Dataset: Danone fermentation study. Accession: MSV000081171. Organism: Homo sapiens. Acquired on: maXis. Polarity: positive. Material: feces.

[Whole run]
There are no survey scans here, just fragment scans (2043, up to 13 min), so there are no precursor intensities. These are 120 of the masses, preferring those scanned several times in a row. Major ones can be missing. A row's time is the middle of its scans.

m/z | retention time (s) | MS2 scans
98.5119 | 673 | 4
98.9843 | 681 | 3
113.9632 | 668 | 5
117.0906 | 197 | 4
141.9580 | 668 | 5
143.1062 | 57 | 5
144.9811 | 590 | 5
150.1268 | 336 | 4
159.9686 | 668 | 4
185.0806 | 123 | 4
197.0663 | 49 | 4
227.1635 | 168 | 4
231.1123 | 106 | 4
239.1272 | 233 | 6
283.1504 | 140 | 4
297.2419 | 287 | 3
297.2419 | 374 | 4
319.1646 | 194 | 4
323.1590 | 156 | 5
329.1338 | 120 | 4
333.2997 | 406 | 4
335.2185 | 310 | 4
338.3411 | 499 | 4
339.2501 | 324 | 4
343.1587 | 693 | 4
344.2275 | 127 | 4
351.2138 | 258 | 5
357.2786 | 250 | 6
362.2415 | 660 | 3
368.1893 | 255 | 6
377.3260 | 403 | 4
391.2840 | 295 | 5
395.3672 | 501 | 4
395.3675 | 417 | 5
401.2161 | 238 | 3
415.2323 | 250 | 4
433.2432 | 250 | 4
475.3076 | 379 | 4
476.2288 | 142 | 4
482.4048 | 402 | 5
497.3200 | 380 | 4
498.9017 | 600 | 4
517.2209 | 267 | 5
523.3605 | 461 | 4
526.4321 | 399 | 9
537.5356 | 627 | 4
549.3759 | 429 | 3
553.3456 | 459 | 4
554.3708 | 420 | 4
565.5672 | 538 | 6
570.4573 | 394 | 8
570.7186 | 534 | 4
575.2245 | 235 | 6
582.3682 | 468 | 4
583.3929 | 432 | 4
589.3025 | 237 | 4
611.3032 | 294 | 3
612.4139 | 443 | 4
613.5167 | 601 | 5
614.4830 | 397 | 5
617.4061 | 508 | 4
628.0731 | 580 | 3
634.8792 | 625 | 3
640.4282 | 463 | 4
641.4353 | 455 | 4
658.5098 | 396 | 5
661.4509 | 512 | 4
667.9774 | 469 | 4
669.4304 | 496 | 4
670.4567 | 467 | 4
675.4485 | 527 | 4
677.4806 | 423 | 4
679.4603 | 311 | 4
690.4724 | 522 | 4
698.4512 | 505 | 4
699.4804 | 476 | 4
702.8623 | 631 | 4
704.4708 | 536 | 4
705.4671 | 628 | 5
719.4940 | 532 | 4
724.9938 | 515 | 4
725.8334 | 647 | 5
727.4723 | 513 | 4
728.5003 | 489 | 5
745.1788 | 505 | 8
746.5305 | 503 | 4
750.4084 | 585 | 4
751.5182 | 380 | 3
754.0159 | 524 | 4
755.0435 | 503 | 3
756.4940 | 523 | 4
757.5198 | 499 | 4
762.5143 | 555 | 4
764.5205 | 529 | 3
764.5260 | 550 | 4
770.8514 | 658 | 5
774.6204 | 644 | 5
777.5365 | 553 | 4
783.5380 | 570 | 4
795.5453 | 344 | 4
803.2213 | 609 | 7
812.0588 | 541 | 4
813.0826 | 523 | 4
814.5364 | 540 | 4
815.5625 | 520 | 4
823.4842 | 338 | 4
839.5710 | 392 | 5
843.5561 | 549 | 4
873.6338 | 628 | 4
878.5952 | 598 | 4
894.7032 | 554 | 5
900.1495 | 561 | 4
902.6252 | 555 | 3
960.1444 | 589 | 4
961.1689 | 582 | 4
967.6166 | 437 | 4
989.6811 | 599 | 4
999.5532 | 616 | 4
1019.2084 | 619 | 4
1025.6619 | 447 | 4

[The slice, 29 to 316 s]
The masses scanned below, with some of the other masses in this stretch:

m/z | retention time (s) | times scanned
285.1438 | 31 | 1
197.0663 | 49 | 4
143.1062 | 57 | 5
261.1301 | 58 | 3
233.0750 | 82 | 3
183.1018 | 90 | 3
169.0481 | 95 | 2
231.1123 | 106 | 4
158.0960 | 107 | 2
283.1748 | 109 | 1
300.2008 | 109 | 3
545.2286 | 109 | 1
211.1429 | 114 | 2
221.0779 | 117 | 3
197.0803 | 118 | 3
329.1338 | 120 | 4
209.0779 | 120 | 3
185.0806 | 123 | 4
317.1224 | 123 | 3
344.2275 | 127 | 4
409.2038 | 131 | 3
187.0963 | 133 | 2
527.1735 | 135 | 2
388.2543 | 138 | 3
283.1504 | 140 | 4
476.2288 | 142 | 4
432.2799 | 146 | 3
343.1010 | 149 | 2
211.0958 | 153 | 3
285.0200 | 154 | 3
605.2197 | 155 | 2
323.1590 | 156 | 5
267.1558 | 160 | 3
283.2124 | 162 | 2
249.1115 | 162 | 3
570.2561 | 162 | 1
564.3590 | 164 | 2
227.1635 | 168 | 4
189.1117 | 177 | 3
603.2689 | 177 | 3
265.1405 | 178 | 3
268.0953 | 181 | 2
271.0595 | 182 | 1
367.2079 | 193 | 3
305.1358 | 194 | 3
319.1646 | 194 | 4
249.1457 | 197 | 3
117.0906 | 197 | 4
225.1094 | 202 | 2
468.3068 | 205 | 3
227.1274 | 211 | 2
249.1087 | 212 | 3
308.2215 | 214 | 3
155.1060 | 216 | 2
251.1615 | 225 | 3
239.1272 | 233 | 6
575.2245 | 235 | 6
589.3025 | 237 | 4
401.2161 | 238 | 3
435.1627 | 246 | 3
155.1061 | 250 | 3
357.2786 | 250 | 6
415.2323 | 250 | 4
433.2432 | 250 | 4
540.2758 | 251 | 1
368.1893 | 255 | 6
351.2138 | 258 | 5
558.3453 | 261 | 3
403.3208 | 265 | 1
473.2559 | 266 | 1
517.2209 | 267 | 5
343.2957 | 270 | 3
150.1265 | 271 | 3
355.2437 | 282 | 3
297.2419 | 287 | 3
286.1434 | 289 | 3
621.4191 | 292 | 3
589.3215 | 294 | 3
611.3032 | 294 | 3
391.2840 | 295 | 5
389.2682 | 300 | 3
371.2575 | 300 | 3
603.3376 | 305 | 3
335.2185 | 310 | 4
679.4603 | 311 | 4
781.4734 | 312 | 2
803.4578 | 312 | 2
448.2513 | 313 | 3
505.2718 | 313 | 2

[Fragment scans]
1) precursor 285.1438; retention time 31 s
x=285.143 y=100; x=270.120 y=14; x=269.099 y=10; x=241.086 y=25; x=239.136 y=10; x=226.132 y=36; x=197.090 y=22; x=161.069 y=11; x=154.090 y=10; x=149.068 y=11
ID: Likely formula C13H20N2O5 ([M+H]+, ion C13H21N2O5+).

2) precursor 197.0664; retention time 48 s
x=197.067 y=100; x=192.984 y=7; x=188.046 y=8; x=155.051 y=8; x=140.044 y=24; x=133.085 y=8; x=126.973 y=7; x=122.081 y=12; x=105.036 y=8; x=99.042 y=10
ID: The ion is C7H9N4O3+. A better scan would help confirm this.

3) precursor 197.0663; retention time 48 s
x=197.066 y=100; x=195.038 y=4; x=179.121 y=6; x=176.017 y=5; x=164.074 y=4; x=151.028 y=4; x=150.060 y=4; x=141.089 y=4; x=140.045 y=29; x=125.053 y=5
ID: The ion is C7H9N4O3+. A better scan would help confirm this.

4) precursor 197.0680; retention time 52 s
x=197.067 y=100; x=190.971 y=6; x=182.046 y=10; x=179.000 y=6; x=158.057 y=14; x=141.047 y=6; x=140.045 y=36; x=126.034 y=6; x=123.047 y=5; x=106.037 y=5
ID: The ion is C7H9N4O3+. A better scan would help confirm this.

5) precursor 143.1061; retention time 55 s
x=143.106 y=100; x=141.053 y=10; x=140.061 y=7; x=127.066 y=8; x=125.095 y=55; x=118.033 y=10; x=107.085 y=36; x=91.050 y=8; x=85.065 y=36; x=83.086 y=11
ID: The ion is C8H15O2+. A better scan would help confirm this.

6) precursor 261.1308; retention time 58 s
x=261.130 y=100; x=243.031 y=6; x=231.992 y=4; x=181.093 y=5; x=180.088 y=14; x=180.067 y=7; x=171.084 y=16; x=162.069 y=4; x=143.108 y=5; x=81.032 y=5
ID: Best ion formula, uncertain: C10H22NaO6+. This ion alone may not settle the call.

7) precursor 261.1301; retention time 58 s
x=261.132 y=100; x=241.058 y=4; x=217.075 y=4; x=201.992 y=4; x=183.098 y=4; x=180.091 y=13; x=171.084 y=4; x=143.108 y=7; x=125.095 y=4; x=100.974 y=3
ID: Formula: undetermined. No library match.

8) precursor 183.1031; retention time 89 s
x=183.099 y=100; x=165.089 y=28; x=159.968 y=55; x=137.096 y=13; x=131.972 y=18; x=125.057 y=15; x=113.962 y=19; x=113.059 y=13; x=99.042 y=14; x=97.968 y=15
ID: Likely inorganic or metal-containing ion. A better scan would help confirm this. Estimated probability 0.78.

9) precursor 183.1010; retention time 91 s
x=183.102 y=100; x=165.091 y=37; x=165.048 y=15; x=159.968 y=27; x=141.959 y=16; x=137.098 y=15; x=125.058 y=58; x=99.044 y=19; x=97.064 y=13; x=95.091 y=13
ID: The ion is C10H15O3+. A better scan would help confirm this.

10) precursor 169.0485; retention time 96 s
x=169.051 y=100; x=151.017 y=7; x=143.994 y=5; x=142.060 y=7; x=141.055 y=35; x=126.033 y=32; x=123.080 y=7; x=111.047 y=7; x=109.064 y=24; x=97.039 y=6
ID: Low-mass fragments fit 141.055 C7H9O3+, 97.039 C4H5N2O+. Formula: undetermined. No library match.

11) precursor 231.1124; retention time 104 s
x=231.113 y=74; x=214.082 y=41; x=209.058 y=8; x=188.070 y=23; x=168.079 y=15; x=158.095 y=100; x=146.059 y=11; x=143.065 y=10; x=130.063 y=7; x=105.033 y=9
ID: Likely formula C13H14N2O2 ([M+H]+, ion C13H15N2O2+). Estimated probability 0.86.
Annotated peaks: 231.113 = precursor; 188.070 = C11H10NO2+; 158.095 = C11H12N+; 146.059 = C9H8NO+; 105.033 = C7H5O+
Possible structures for C13H14N2O2 [M+H]+ (probability): Tetrahydroharman-3-carboxylic acid, CC1NC(C(=O)O)Cc2c1[nH]c1ccccc21: 22%; other: 78%

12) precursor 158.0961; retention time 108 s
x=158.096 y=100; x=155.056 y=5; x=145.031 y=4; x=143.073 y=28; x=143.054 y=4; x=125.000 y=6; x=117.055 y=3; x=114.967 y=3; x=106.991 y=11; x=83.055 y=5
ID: The ion is C11H12N+. Possibly formed in the source.

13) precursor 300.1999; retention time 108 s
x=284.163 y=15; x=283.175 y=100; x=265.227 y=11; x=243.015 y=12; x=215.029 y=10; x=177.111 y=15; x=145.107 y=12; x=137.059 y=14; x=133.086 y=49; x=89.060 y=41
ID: [M+NH4]+ of C12H26O7; best candidate, uncertain: Hexaethylene glycol, OCCOCCOCCOCCOCCOCCO. A better scan would help confirm this. Estimated probability 0.53.
Annotated peaks: 283.175 = C12H27O7+; 137.059 = C8H9O2+; 133.086 = C6H13O3+; 89.060 = C4H9O2+
Possible structures for C12H26O7 [M+NH4]+ (probability): Hexaethylene glycol, OCCOCCOCCOCCOCCOCCO: 53%; other: 47%

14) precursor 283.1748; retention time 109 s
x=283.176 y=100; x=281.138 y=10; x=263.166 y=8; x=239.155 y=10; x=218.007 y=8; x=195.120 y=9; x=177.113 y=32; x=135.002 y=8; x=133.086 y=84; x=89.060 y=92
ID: Elutes with scan 13, and the two masses fit one molecule, C12H26O7, as [M+NH4]+ there and [M+H]+ here. [M+H]+ of C12H26O7; best candidate, uncertain: Hexaethylene glycol, OCCOCCOCCOCCOCCOCCO. Estimated probability 0.58.
Annotated peaks: 283.176 = precursor; 133.086 = C6H13O3+; 89.060 = C4H9O2+
Possible structures for C12H26O7 [M+H]+ (probability): Hexaethylene glycol, OCCOCCOCCOCCOCCOCCO: 58%; other: 42%

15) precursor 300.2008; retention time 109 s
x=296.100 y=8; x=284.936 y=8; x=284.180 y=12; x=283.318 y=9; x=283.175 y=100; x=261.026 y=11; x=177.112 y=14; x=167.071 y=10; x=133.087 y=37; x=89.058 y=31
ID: [M+NH4]+ of C12H26O7; best candidate, uncertain: Hexaethylene glycol, OCCOCCOCCOCCOCCOCCO. A better scan would help confirm this. Estimated probability 0.54.
Annotated peaks: 283.175 = C12H27O7+; 133.087 = C6H13O3+
Possible structures for C12H26O7 [M+NH4]+ (probability): Hexaethylene glycol, OCCOCCOCCOCCOCCOCCO: 54%; other: 46%

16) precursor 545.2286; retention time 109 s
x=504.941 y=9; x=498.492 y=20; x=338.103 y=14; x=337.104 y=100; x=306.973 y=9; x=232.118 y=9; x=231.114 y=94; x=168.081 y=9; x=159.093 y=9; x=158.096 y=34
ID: Low-mass fragments fit 158.096 C11H12N+. Formula: undetermined. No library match.

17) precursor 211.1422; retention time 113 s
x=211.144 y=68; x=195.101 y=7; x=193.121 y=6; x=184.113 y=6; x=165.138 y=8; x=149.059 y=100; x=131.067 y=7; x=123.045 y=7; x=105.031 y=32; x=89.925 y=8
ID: Low-mass fragments fit 165.138 C10H17N2+. Formula: undetermined. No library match.

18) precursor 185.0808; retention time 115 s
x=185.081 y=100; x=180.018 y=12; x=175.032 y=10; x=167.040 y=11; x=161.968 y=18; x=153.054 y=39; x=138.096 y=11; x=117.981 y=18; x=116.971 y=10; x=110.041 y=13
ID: The ion is C9H13O4+.

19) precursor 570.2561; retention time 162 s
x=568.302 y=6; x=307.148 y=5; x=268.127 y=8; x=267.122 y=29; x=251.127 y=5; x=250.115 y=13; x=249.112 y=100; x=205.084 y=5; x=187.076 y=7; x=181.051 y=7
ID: Likely formula C27H36O12 ([M+NH4]+, ion C27H40NO12+). Estimated probability 0.95.
Annotated peaks: 307.148 = C24H19+; 267.122 = C14H19O5+; 251.127 = C14H19O4+; 249.112 = C14H17O4+; 187.076 = C12H11O2+
Possible structures for C27H36O12 [M+NH4]+ (probability): Lyoniside, COc1cc(C2c3c(cc(OC)c(O)c3OC)CC(CO)C2COC2OCC(O)C(O)C2O)cc(OC)c1O: 20%; COc1cc(C2c3c(cc(OC)c(OC4OCC(O)C(O)C4O)c3OC)CC(CO)C2CO)cc(OC)c1O: 5%; other: 75%

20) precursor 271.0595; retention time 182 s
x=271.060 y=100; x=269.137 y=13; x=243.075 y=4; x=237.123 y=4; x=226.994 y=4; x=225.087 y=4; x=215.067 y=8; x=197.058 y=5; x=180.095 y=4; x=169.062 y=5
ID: Best ion formula, uncertain: C15H11O5+.

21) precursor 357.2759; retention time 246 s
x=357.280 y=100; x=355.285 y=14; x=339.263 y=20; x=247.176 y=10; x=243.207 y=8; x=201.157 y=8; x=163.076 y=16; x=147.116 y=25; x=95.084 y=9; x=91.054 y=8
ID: Low-mass fragments fit 147.116 C11H15+, 95.084 C7H11+, 91.054 C7H7+. Formula: undetermined. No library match.

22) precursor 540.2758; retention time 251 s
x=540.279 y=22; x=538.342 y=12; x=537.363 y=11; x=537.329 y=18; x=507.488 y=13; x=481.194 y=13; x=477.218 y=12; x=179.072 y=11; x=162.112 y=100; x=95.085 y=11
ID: Low-mass fragments fit 95.085 C7H11+. Formula: undetermined. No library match.

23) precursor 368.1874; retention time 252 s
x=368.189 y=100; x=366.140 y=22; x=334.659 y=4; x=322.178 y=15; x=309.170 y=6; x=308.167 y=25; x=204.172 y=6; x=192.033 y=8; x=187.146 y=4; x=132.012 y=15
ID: Formula: undetermined. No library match.

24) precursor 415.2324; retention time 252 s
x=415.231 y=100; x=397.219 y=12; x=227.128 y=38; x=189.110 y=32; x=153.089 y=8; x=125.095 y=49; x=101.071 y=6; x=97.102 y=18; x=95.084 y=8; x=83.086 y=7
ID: The ion is C21H35O8+. A better scan would help confirm this.

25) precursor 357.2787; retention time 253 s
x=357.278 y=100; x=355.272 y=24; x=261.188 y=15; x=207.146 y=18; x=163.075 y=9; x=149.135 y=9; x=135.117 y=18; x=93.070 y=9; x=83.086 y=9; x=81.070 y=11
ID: Best ion formula, uncertain: C24H37O2+.

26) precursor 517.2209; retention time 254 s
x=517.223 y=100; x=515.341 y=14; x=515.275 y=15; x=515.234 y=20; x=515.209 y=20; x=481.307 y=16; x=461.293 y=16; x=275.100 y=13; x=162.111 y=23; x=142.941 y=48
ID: Formula: undetermined. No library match.

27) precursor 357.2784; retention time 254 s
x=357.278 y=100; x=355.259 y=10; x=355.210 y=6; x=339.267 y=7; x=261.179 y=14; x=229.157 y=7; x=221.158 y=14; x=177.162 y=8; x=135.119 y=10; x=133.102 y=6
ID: Best ion formula, uncertain: C24H37O2+.

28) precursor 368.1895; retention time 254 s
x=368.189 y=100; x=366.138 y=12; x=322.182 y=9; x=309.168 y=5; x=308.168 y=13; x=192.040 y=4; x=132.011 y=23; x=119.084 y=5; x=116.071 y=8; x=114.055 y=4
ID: Best ion formula, uncertain: C19H30NO4S+. This spectrum alone may not be enough to confirm it. Estimated probability 0.56.
Annotated peaks: 368.189 = precursor; 322.182 = C18H28NO2S+; 308.168 = C17H26NO2S+; 132.011 = C4H6NO2S+; 116.071 = C5H10NO2+; 114.055 = C5H8NO2+

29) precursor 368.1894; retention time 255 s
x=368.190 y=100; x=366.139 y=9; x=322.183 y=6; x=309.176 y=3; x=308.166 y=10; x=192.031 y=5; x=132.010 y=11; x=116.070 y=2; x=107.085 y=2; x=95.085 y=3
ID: Mass differences fit CH2O2 to 322.183, C2H4O2 to 308.166. Low-mass fragments fit 116.070 C5H10NO2+, 107.085 C8H11+, 95.085 C7H11+. Formula: undetermined. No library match.

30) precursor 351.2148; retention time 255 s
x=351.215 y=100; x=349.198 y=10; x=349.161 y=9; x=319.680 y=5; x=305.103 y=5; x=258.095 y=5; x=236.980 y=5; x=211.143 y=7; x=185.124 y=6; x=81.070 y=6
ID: Best ion formula, uncertain: C20H31O5+. A better scan would help confirm this.

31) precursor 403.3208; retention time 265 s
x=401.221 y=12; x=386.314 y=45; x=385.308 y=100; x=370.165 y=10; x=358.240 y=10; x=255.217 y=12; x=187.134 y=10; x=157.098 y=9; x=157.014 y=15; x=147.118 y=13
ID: The ion is C26H43O3+. Estimated probability 0.97.
Annotated peaks: 385.308 = C26H41O2+

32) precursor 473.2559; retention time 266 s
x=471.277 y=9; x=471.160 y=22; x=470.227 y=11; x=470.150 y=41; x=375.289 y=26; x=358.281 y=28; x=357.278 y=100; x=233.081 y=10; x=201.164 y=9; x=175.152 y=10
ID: Likely formula C24H40O7S ([M+H]+, ion C24H41O7S+). Some main peaks are unassigned, so the spectrum may be mixed.

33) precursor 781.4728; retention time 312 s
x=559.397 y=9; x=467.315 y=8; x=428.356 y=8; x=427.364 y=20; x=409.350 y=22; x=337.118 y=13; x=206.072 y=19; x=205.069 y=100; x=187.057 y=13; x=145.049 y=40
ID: The ion is C42H69O13+. Estimated probability 0.98.
Annotated peaks: 559.397 = C34H55O6+; 467.315 = C30H43O4+; 205.069 = C8H13O6+; 145.049 = C6H9O4+

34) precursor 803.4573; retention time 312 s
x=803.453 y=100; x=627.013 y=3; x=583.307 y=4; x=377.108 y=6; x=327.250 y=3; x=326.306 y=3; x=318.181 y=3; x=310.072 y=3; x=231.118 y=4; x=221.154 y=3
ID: Best ion formula, uncertain: C42H68NaO13+. This ion alone may not settle the call. Estimated probability 0.86.
Annotated peaks: 803.453 = precursor; 377.108 = C15H21O11+; 327.250 = C17H36NaO4+; 231.118 = C9H20NaO5+

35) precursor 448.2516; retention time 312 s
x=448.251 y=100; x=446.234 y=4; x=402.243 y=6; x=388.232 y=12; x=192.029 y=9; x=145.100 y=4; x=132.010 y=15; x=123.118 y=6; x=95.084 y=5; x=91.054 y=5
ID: Mass differences fit CH2O2 to 402.243. Low-mass fragments fit 145.100 C11H13+, 91.054 C7H7+. Formula: undetermined. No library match.

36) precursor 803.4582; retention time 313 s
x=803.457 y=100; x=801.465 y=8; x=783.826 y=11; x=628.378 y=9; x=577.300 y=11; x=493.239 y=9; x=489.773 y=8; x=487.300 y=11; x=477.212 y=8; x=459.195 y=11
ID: Best ion formula, uncertain: C42H68NaO13+. This ion alone may not settle the call.

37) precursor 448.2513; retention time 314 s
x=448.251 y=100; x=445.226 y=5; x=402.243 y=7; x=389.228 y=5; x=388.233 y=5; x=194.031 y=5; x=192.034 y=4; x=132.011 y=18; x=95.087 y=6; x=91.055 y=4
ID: Formula: undetermined. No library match.

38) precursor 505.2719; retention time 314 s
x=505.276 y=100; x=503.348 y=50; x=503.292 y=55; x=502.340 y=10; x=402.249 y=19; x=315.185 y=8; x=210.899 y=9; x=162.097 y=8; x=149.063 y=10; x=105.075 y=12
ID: Formula: undetermined. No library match.

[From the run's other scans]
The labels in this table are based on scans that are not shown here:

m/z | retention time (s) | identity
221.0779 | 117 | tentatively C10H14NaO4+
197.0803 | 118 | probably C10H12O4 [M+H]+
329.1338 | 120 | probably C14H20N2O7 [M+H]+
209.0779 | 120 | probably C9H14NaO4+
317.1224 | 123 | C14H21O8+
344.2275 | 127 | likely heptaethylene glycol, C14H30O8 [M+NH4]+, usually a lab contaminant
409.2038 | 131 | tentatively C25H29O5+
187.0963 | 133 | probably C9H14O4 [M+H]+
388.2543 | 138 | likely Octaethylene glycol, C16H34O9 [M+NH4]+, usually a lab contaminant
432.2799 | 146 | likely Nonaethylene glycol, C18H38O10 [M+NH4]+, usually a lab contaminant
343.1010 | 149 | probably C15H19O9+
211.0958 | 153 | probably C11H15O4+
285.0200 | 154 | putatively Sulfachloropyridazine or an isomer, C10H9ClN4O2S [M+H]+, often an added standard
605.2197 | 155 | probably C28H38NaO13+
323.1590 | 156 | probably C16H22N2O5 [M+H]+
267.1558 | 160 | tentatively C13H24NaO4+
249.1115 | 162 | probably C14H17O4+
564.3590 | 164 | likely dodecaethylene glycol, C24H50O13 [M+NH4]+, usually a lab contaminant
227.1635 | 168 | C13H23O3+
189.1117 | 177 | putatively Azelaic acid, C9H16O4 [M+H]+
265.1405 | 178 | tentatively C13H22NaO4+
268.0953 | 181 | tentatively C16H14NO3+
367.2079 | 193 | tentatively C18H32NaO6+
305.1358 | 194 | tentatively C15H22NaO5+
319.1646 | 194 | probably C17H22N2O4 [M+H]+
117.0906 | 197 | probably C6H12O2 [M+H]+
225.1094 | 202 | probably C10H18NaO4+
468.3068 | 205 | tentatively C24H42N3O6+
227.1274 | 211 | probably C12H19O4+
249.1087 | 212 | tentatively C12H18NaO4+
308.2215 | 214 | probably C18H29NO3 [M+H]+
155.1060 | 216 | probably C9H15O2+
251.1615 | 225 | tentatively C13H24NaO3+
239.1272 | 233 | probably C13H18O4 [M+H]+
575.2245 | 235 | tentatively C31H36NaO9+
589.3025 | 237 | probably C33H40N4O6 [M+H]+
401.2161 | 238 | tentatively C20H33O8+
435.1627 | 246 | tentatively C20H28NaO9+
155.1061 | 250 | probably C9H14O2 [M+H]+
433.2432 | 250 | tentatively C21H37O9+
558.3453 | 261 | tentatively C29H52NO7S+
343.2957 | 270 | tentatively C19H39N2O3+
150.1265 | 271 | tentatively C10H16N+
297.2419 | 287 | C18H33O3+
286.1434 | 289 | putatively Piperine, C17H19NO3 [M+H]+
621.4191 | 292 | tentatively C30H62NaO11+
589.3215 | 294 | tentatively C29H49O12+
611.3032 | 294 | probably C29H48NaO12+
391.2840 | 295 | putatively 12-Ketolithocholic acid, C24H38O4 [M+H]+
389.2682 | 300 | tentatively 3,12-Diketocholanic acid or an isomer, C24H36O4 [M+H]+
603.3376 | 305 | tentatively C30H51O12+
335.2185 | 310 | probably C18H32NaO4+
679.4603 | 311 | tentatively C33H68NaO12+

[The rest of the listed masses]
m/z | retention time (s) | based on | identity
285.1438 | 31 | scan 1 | probably C13H20N2O5 [M+H]+
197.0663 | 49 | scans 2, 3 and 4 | probably C7H9N4O3+
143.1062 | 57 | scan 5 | probably C8H15O2+
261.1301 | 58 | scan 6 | tentatively C10H22NaO6+
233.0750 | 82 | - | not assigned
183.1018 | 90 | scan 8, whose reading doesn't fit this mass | not assigned
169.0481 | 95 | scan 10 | not assigned
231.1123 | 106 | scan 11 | probably C13H14N2O2 [M+H]+
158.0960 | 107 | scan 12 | probably C11H12N+
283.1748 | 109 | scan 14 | tentatively Hexaethylene glycol, C12H26O7 [M+H]+, usually a lab contaminant
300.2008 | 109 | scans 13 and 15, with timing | probably [M+NH4]+ of the molecule that gives 283.1748 (tentatively Hexaethylene glycol), usually a lab contaminant
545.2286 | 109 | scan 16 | not assigned
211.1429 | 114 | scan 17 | not assigned
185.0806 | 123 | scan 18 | probably C9H13O4+
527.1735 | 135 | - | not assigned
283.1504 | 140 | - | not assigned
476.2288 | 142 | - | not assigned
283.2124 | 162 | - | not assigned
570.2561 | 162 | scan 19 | probably C27H36O12 [M+NH4]+
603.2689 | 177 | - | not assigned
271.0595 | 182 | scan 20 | tentatively C15H11O5+
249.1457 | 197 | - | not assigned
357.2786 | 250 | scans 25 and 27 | tentatively C24H37O2+
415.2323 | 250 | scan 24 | probably C21H35O8+
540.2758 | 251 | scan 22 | not assigned
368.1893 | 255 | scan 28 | tentatively C19H30NO4S+
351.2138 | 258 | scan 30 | tentatively C20H31O5+
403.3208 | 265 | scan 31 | C26H43O3+
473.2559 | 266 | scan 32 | probably C24H40O7S [M+H]+ (the spectrum may be mixed)
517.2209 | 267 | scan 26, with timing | probably [M+2Na-H]+ of the molecule that gives 473.2559 (C24H40O7S)
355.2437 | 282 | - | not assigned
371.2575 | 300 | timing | probably [M+H-H2O]+ of the molecule that gives 389.2682 (tentatively 3,12-Diketocholanic acid or an isomer)
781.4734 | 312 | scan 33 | C42H69O13+
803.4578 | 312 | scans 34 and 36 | tentatively C42H68NaO13+
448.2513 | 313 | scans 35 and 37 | not assigned
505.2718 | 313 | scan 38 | not assigned

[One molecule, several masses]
- At 109 s, 2 masses probably come from one molecule, tentatively Hexaethylene glycol (C12H26O7), usually a lab contaminant: 283.1748 [M+H]+ and 300.2008 [M+NH4]+.
- At 266 s, 2 masses probably come from one molecule, C24H40O7S: 473.2559 [M+H]+ and 517.2209 [M+2Na-H]+.
- At 300 s, 2 masses probably come from one molecule, tentatively 3,12-Diketocholanic acid or an isomer (C24H36O4): 389.2682 [M+H]+ and 371.2575 [M+H-H2O]+.